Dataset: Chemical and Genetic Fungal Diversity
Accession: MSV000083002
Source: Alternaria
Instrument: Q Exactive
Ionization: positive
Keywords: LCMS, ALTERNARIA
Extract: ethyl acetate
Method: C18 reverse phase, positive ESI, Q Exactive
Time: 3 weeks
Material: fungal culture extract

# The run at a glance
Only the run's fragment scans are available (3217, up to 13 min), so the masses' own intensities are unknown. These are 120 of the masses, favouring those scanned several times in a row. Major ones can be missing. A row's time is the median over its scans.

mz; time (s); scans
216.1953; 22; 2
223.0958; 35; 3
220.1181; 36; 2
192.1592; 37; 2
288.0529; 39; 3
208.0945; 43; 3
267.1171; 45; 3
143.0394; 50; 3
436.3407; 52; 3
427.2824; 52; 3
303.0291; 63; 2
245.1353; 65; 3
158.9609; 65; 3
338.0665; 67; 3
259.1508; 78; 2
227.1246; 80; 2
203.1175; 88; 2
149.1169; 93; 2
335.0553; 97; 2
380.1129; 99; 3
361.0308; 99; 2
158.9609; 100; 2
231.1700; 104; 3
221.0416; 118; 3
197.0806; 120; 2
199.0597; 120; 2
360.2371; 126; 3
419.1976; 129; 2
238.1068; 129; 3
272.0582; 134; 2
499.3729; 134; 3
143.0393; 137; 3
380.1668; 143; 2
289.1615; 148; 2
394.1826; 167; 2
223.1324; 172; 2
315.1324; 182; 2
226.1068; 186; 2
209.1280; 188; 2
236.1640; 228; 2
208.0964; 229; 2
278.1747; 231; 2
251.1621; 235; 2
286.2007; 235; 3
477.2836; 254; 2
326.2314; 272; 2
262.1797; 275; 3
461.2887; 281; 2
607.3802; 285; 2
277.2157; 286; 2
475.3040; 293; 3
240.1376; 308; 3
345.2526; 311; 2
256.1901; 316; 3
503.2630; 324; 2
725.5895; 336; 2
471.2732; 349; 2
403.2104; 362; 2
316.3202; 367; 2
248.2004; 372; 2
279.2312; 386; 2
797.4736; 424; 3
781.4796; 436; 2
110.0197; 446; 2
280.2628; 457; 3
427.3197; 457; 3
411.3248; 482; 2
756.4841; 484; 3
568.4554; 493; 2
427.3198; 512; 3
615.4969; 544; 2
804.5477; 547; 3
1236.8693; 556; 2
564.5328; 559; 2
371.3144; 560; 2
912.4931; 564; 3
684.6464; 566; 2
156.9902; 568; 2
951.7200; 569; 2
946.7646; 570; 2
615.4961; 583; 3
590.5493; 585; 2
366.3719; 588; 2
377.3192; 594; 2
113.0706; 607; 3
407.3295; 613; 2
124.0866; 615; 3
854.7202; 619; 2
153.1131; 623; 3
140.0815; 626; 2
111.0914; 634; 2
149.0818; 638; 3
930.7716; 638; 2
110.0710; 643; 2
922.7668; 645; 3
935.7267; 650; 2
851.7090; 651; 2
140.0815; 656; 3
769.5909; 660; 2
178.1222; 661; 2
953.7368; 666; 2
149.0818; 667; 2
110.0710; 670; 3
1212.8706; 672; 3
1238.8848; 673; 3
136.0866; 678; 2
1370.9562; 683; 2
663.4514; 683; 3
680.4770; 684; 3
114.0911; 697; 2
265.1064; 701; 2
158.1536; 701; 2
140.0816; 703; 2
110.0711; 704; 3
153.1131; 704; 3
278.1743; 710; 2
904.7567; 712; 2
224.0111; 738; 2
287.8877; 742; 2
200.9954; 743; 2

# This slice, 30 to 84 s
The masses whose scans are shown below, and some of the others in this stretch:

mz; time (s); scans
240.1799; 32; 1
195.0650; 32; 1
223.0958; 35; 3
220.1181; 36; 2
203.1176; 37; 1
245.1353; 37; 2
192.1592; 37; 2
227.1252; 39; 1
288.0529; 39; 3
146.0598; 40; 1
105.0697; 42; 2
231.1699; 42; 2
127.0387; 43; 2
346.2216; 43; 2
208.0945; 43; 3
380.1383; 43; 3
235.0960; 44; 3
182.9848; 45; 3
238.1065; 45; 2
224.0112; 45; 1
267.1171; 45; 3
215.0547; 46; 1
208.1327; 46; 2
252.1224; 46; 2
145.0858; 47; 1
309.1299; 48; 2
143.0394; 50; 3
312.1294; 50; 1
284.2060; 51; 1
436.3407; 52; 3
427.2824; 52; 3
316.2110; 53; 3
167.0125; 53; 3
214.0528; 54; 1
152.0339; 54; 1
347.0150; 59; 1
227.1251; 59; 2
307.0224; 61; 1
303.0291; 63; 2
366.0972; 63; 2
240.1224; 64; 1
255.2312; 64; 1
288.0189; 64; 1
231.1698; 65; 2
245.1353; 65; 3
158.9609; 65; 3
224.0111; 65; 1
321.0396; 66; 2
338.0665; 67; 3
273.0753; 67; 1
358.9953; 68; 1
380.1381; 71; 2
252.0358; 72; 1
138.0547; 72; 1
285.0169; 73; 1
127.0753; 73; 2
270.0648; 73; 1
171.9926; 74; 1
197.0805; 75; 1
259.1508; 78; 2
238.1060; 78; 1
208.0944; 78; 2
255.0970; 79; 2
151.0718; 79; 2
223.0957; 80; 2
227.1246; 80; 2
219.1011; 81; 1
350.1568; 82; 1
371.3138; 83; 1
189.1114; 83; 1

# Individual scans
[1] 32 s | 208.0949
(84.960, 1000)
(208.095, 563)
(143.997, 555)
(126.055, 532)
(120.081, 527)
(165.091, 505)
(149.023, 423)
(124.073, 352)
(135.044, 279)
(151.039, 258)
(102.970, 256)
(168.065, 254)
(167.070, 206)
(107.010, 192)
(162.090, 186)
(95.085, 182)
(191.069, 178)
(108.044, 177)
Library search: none. No formula scored well. Precursor loses NH3 to 191.069, CH2O2 to 162.090. Small ions: 168.065 C8H10NO3+, 126.055 C6H8NO2+, 120.081 C8H10N+, 108.044 C6H6NO+, 95.085 C7H11+. Possible markers: 120.081 (phenylalanine immonium).

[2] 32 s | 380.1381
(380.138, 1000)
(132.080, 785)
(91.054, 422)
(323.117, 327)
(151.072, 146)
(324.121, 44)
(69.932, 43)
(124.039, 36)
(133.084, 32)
C24H17N3O2, [M+H]+: Benzomalvin B or an isomer (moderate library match). c12ccccc1-n1c(nc3ccccc3c1=O)C(=Cc1ccccc1)N(C)C2=O.
Annotated peaks: 91.054 C7H7+; 132.080 C9H10N+; 323.117 C22H15N2O+ (C2H3NO lost); 380.138 C24H18N3O2+ precursor

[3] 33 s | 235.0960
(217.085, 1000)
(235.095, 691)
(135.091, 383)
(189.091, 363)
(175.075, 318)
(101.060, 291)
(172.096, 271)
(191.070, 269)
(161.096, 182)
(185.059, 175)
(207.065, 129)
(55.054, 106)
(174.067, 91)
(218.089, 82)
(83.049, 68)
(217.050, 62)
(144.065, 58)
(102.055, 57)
C13H15O4+; most likely C13H14O4 as [M+H]+. No structure assigned. Confidence 0.79.
Annotated peaks: 55.054 C4H7+; 83.049 C5H7O+; 101.060 C5H9O2+; 161.096 C11H13O+ (C2H2O3 lost); 175.075 C11H11O2+ (C2H4O2 lost); 185.059 C12H9O2+; 189.091 C12H13O2+ (CH2O2 lost); 191.070 C11H11O3+ (C2H4O lost); 207.065 C11H11O4+ (C2H4 lost); 217.085 C13H13O3+ (H2O lost); 235.095 C13H15O4+ precursor

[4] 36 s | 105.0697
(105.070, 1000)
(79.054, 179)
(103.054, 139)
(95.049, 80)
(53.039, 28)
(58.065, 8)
Composition C8H9+; not identified further.

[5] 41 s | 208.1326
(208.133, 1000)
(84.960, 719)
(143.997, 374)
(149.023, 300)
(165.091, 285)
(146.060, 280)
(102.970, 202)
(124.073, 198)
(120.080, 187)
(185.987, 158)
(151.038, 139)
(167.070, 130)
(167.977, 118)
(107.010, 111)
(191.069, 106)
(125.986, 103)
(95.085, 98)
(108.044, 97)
Composition C12H18NO2+; not identified further. A better scan would help confirm this. Much of the strong signal is not assigned to this ion.

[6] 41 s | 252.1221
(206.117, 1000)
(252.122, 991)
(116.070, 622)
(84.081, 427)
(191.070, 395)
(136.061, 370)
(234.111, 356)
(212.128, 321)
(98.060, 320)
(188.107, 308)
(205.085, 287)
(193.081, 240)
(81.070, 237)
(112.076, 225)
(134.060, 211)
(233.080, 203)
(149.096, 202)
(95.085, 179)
C13H18NO4+; most likely C13H17NO4 as [M+H]+. No structure assigned. Confidence 0.77.
Annotated peaks: 81.070 C6H9+; 84.081 C5H10N+; 95.085 C7H11+; 98.060 C5H8NO+; 112.076 C6H10NO+; 116.070 C5H10NO2+; 134.060 C8H8NO+; 149.096 C10H13O+; 188.107 C12H14NO+ (CH2O2 + H2O lost); 191.070 C11H11O3+ (C2H7NO lost); 205.085 C12H13O3+ (CH5NO lost); 206.117 C12H16NO2+ (CH2O2 lost); 234.111 C13H16NO3+ (H2O lost); 252.122 C13H18NO4+ precursor

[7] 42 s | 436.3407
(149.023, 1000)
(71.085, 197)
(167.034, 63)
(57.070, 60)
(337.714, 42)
C26H46NO4+; most likely C26H42O4 as [M+NH4]+. No structure assigned. Confidence 0.93. Likely class: Benzene and substituted derivatives.
Annotated peaks: 57.070 C4H9+; 71.085 C5H11+; 149.023 C8H5O3+; 167.034 C8H7O4+
Candidates for C26H42O4 [M+NH4]+, with the chance of each: 0.11 Dinonyl phthalate, CCCCCCCCCOC(=O)c1ccccc1C(=O)OCCCCCCCCC; 0.05 Octyl decyl phthalate, CCCCCCCCCCOC(=O)c1ccccc1C(=O)OCCCCCCCC; 0.04 1-O-heptyl 2-O-undecyl benzene-1,2-dicarboxylate, CCCCCCCCCCCOC(=O)c1ccccc1C(=O)OCCCCCCC; 0.03 bis(2-ethylheptyl) benzene-1,2-dicarboxylate, CCCCCC(CC)COC(=O)c1ccccc1C(=O)OCC(CC)CCCCC; 0.77 something else

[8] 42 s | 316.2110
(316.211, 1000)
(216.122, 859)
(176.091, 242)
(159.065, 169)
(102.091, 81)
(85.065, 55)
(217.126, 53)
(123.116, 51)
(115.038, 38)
[M+H]+ of C16H29NO5; best candidate, uncertain: COC(=O)CCC(=O)OCCN1C(C)(C)CC(O)CC1(C)C. Confidence 0.66.
Annotated peaks: 85.065 C5H9O+; 102.091 C5H12NO+; 115.038 C5H7O3+; 123.116 C9H15+; 159.065 C7H11O4+; 176.091 C7H14NO4+; 216.122 C10H18NO4+; 316.211 C16H30NO5+ precursor
Candidates for C16H29NO5 [M+H]+, with the chance of each: 0.66 COC(=O)CCC(=O)OCCN1C(C)(C)CC(O)CC1(C)C; 0.06 C=C(CC(=O)OC)OOCCN1C(C)(C)CC(O)CC1(C)C; 0.03 COC(=O)CCC(=O)OCCN1C(C)(C)CCC(O)C1(C)C; 0.25 something else

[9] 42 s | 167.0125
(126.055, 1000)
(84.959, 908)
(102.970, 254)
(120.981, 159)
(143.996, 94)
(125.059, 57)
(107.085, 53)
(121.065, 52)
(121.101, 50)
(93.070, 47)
Likely calcium adduct ion: CaC5H7N2O2+. Confidence 0.89.

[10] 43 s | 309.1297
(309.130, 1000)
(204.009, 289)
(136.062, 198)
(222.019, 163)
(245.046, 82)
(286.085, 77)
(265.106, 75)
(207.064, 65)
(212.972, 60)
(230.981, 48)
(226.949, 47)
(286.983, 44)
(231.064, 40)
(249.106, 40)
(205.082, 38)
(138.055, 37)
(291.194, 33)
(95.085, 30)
Composition C12H17N6O4+; not identified further. A better scan would help confirm this.

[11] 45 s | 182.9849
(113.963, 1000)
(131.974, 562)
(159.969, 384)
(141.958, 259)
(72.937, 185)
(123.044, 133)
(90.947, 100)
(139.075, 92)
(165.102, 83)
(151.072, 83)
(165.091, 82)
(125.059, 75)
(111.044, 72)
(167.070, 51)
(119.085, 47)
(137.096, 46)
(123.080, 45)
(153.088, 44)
Likely iron adduct ion: FeC5H7N2O2+. A better scan would help confirm this. Confidence 0.92.

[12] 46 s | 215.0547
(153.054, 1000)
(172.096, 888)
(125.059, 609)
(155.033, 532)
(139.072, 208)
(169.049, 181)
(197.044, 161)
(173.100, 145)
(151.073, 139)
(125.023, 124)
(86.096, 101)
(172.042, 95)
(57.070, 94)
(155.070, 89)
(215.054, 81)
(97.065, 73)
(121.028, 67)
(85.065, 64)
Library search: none. No formula scored well. Precursor loses H2O to 197.044, CH2O2 to 169.049, C2H4O2 to 155.033. Small ions: 169.049 C8H9O4+, 155.070 C8H11O3+, 155.033 C7H7O4+, 153.054 C8H9O3+, 125.059 C7H9O2+, 125.023 C6H5O3+, 97.065 C6H9O+, 85.065 C5H9O+, 57.070 C4H9+.

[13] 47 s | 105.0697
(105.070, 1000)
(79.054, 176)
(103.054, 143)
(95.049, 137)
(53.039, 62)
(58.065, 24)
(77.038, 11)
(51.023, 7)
Composition C8H9+; not identified further.

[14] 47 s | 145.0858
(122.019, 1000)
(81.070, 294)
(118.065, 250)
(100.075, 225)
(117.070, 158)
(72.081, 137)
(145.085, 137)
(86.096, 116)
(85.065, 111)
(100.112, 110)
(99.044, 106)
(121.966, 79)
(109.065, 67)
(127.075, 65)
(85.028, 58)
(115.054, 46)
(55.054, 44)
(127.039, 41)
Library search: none. No formula scored well. Precursor loses C2H6O to 99.044, C2H4O2 to 85.065, CH2O2 + H2O to 81.070. Small ions: 127.075 C7H11O2+, 100.075 C5H10NO+, 99.044 C5H7O2+, 85.065 C5H9O+, 85.028 C4H5O2+, 81.070 C6H9+, 72.081 C4H10N+.

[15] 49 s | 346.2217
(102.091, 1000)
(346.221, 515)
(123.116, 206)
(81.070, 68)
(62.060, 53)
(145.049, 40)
C17H32NO6+; most likely C17H31NO6 as [M+H]+. No structure assigned. Confidence 0.97.
Annotated peaks: 62.060 C2H8NO+; 81.070 C6H9+; 102.091 C5H12NO+; 123.116 C9H15+; 145.049 C6H9O4+; 346.221 C17H32NO6+ precursor
Candidates for C17H31NO6 [M+H]+, with the chance of each: 0.16 CC1(C)CC(OC(=O)CCC(=O)OCCO)CC(C)(C)N1CCO (in silico); 0.05 CC1(C)CC(OCCOC(=O)CCC(=O)O)CC(C)(C)N1CCO (in silico); 0.79 something else

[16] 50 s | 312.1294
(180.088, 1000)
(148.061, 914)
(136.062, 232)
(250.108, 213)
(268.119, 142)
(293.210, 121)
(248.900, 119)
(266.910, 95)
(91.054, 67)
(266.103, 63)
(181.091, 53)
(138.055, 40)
C12H18N5O5+; most likely C12H17N5O5 as [M+H]+. No structure assigned. A better scan would help confirm this. Confidence 0.79.
Annotated peaks: 91.054 C7H7+; 136.062 C5H6N5+; 138.055 C7H8NO2+; 148.061 C6H6N5+; 180.088 C7H10N5O+
Candidates for C12H17N5O5 [M+H]+, with the chance of each: 0.19 N2,N2-Dimethylguanosine, CN(C)c1nc2c(ncn2C2OC(CO)C(O)C2O)c(=O)[nH]1; 0.08 COCNc1ncnc2c1ncn2C1OC(CO)C(O)C1O; 0.73 something else

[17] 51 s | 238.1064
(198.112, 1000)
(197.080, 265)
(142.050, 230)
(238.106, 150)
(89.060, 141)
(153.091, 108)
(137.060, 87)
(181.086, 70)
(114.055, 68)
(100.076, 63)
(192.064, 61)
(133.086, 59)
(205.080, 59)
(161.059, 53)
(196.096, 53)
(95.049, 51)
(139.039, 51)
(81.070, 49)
Tentative composition C12H16NO4+. Confidence 0.64.
Annotated peaks: 81.070 C6H9+; 89.060 C4H9O2+; 95.049 C6H7O+; 100.076 C5H10NO+; 114.055 C5H8NO2+; 133.086 C6H13O3+; 137.060 C8H9O2+; 139.039 C7H7O3+ (C5H9NO lost); 142.050 C6H8NO3+ (C6H8O lost); 153.091 C9H13O2+ (C3H3NO2 lost); 161.059 C10H9O2+ (C2H7NO2 lost); 181.086 C10H13O3+ (C2H3NO lost); 192.064 C10H10NO3+ (C2H6O lost); 196.096 C10H14NO3+ (C2H2O lost); 197.080 C10H13O4+ (C2H3N lost); 238.106 C12H16NO4+ precursor

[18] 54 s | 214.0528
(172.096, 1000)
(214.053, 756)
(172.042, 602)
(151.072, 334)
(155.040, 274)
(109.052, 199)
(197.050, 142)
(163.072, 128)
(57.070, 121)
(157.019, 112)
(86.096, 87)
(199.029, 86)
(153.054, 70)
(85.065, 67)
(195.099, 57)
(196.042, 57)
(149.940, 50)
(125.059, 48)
C9H12NO3S+; most likely C9H11NO3S as [M+H]+. No structure assigned.

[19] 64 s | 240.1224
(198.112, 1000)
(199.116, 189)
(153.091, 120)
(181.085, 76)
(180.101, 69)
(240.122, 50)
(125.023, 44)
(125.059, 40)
C12H18NO4+; most likely C12H17NO4 as [M+H]+. No structure assigned. Confidence 0.95.
Annotated peaks: 125.023 C6H5O3+; 125.059 C7H9O2+; 153.091 C9H13O2+ (C3H5NO2 lost); 180.101 C10H14NO2+ (C2H4O2 lost); 181.085 C10H13O3+ (C2H5NO lost); 198.112 C10H16NO3+ (C2H2O lost); 240.122 C12H18NO4+ precursor

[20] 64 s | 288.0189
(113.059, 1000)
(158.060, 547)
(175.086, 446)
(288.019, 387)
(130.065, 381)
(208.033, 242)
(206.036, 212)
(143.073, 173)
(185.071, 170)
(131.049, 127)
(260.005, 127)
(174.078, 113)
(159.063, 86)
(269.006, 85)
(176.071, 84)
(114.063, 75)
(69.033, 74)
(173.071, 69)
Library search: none. No formula scored well. Small ions: 130.065 C9H8N+, 113.059 C6H9O2+, 69.033 C4H5O+. Possible markers: 130.065 (indole methylene).

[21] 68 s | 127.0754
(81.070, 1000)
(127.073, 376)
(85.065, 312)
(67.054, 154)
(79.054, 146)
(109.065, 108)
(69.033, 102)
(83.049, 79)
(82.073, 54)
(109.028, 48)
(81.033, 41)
Composition C7H11O2+; not identified further. Confidence 1.00.
Annotated peaks: 67.054 C5H7+ (C2H4O2 lost); 69.033 C4H5O+ (C3H6O lost); 79.054 C6H7+ (CH4O2 lost); 81.033 C5H5O+ (C2H6O lost); 81.070 C6H9+ (CH2O2 lost); 83.049 C5H7O+ (C2H4O lost); 85.065 C5H9O+ (C2H2O lost); 109.065 C7H9O+ (H2O lost)

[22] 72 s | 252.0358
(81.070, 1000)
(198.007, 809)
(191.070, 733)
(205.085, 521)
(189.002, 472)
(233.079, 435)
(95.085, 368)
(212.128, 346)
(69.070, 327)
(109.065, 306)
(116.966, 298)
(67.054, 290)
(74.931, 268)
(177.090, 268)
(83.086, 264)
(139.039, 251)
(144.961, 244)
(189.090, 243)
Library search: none. No formula scored well.

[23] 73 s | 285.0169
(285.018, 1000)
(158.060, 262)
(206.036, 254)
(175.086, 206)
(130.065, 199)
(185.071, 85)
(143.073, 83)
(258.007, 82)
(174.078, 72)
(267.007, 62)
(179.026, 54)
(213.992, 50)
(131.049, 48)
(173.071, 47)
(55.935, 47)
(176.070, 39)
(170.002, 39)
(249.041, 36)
Likely calcium adduct ion: CaC12H9N2O4+. Confidence 0.61.

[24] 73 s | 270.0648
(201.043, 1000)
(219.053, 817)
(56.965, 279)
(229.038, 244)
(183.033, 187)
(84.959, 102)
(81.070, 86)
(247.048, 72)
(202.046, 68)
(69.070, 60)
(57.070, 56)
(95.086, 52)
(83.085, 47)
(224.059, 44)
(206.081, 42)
Likely calcium adduct ion: CaC10H16NO5+. Confidence 0.59.

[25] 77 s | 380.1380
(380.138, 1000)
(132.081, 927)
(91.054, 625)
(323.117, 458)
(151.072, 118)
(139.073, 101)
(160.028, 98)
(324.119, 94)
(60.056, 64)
[M+H]+ of C24H17N3O2; best candidate, uncertain: Benzomalvin B, CN1C(=O)c2ccccc2-n2c(nc3ccccc3c2=O)C1=Cc1ccccc1. Confidence 0.70.
Annotated peaks: 91.054 C7H7+; 132.081 C9H10N+; 323.117 C22H15N2O+ (C2H3NO lost); 380.138 C24H18N3O2+ precursor
Candidates for C24H17N3O2 [M+H]+, with the chance of each: 0.70 Benzomalvin B, CN1C(=O)c2ccccc2-n2c(nc3ccccc3c2=O)C1=Cc1ccccc1; 0.30 something else

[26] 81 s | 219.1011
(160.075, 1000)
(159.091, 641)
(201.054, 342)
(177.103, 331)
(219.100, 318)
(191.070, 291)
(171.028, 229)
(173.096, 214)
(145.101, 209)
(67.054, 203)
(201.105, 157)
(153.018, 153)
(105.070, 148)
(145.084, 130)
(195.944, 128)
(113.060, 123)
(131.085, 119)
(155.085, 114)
Tentative composition C13H15O3+.

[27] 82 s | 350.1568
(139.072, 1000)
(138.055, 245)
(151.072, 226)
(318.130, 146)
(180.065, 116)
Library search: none. Tentative formulas, best first: C16H25NNaO6+ 0.11. Precursor loses CH4O to 318.130. Small ions: 138.055 C7H8NO2+.

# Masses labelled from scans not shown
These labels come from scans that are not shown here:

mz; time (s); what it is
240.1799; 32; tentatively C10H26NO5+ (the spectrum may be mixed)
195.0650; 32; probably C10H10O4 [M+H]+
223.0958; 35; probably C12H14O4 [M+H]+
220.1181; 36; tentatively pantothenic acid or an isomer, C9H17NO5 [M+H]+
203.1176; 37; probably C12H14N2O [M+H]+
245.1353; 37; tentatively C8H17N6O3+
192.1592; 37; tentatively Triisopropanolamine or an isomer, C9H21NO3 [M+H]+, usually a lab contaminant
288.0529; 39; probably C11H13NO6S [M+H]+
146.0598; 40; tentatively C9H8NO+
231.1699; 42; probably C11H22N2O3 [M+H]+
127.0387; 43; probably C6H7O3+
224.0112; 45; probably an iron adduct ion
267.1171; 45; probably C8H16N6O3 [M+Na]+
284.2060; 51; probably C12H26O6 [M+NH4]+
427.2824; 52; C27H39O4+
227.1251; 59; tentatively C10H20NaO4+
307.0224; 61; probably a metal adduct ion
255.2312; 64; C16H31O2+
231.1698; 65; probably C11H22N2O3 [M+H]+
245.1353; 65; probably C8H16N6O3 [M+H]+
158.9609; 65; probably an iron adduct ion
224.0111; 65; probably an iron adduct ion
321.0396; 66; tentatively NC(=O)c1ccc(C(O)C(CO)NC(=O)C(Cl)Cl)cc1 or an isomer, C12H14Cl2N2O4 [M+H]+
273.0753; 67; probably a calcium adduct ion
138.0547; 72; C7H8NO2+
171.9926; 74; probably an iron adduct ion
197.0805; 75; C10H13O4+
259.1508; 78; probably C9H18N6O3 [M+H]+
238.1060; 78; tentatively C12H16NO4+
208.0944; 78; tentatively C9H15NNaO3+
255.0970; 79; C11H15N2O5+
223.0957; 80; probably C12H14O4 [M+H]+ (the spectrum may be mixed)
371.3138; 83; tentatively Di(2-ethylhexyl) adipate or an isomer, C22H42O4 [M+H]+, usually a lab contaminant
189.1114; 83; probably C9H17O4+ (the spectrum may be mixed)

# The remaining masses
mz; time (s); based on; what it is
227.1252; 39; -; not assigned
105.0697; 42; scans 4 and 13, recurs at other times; probably C8H9+ (perhaps background, or a peak's tail)
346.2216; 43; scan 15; probably C17H31NO6 [M+H]+
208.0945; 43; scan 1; not assigned
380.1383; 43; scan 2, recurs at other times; tentatively Benzomalvin B or an isomer, C24H17N3O2 [M+H]+ (perhaps background, or a peak's tail)
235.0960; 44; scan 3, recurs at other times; probably C13H14O4 [M+H]+ (perhaps background, or a peak's tail)
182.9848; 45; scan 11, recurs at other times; probably an iron adduct ion (perhaps background, or a peak's tail)
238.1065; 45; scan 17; tentatively C12H16NO4+
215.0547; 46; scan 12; not assigned
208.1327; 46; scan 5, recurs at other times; probably C12H18NO2+ (the spectrum may be mixed) (perhaps background, or a peak's tail)
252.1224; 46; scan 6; probably C13H17NO4 [M+H]+
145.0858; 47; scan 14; not assigned
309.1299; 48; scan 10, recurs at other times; probably C12H17N6O4+ (perhaps background, or a peak's tail)
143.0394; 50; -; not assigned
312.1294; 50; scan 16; probably C12H17N5O5 [M+H]+
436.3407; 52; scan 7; probably C26H42O4 [M+NH4]+
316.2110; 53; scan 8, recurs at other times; tentatively COC(=O)CCC(=O)OCCN1C(C)(C)CC(O)CC1(C)C, C16H29NO5 [M+H]+, usually a lab contaminant (perhaps background, or a peak's tail)
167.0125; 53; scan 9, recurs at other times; probably a calcium adduct ion (perhaps background, or a peak's tail)
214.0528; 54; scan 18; probably C9H11NO3S [M+H]+
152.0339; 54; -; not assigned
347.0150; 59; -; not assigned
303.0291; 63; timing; probably [M+H-H2O]+ of the molecule that gives 321.0396 (tentatively NC(=O)c1ccc(C(O)C(CO)NC(=O)C(Cl)Cl)cc1 or an isomer)
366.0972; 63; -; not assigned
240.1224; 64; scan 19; probably C12H17NO4 [M+H]+
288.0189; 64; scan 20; not assigned
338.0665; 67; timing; probably [M+NH4]+ of the molecule that gives 321.0396 (tentatively NC(=O)c1ccc(C(O)C(CO)NC(=O)C(Cl)Cl)cc1 or an isomer)
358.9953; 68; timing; probably [M+K]+ of the molecule that gives 321.0396 (tentatively NC(=O)c1ccc(C(O)C(CO)NC(=O)C(Cl)Cl)cc1 or an isomer)
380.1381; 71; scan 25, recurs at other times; tentatively Benzomalvin B, C24H17N3O2 [M+H]+ (perhaps background, or a peak's tail)
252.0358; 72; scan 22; not assigned
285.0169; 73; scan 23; probably a calcium adduct ion
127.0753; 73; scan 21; C7H11O2+
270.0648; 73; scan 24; probably a calcium adduct ion
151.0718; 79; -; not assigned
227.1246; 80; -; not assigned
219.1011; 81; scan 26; tentatively C13H15O3+
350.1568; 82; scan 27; not assigned

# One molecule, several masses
- At 66 s, 4 masses probably come from one molecule, tentatively NC(=O)c1ccc(C(O)C(CO)NC(=O)C(Cl)Cl)cc1 or an isomer (C12H14Cl2N2O4): 321.0396 [M+H]+, 338.0665 [M+NH4]+, 358.9953 [M+K]+ and 303.0291 [M+H-H2O]+.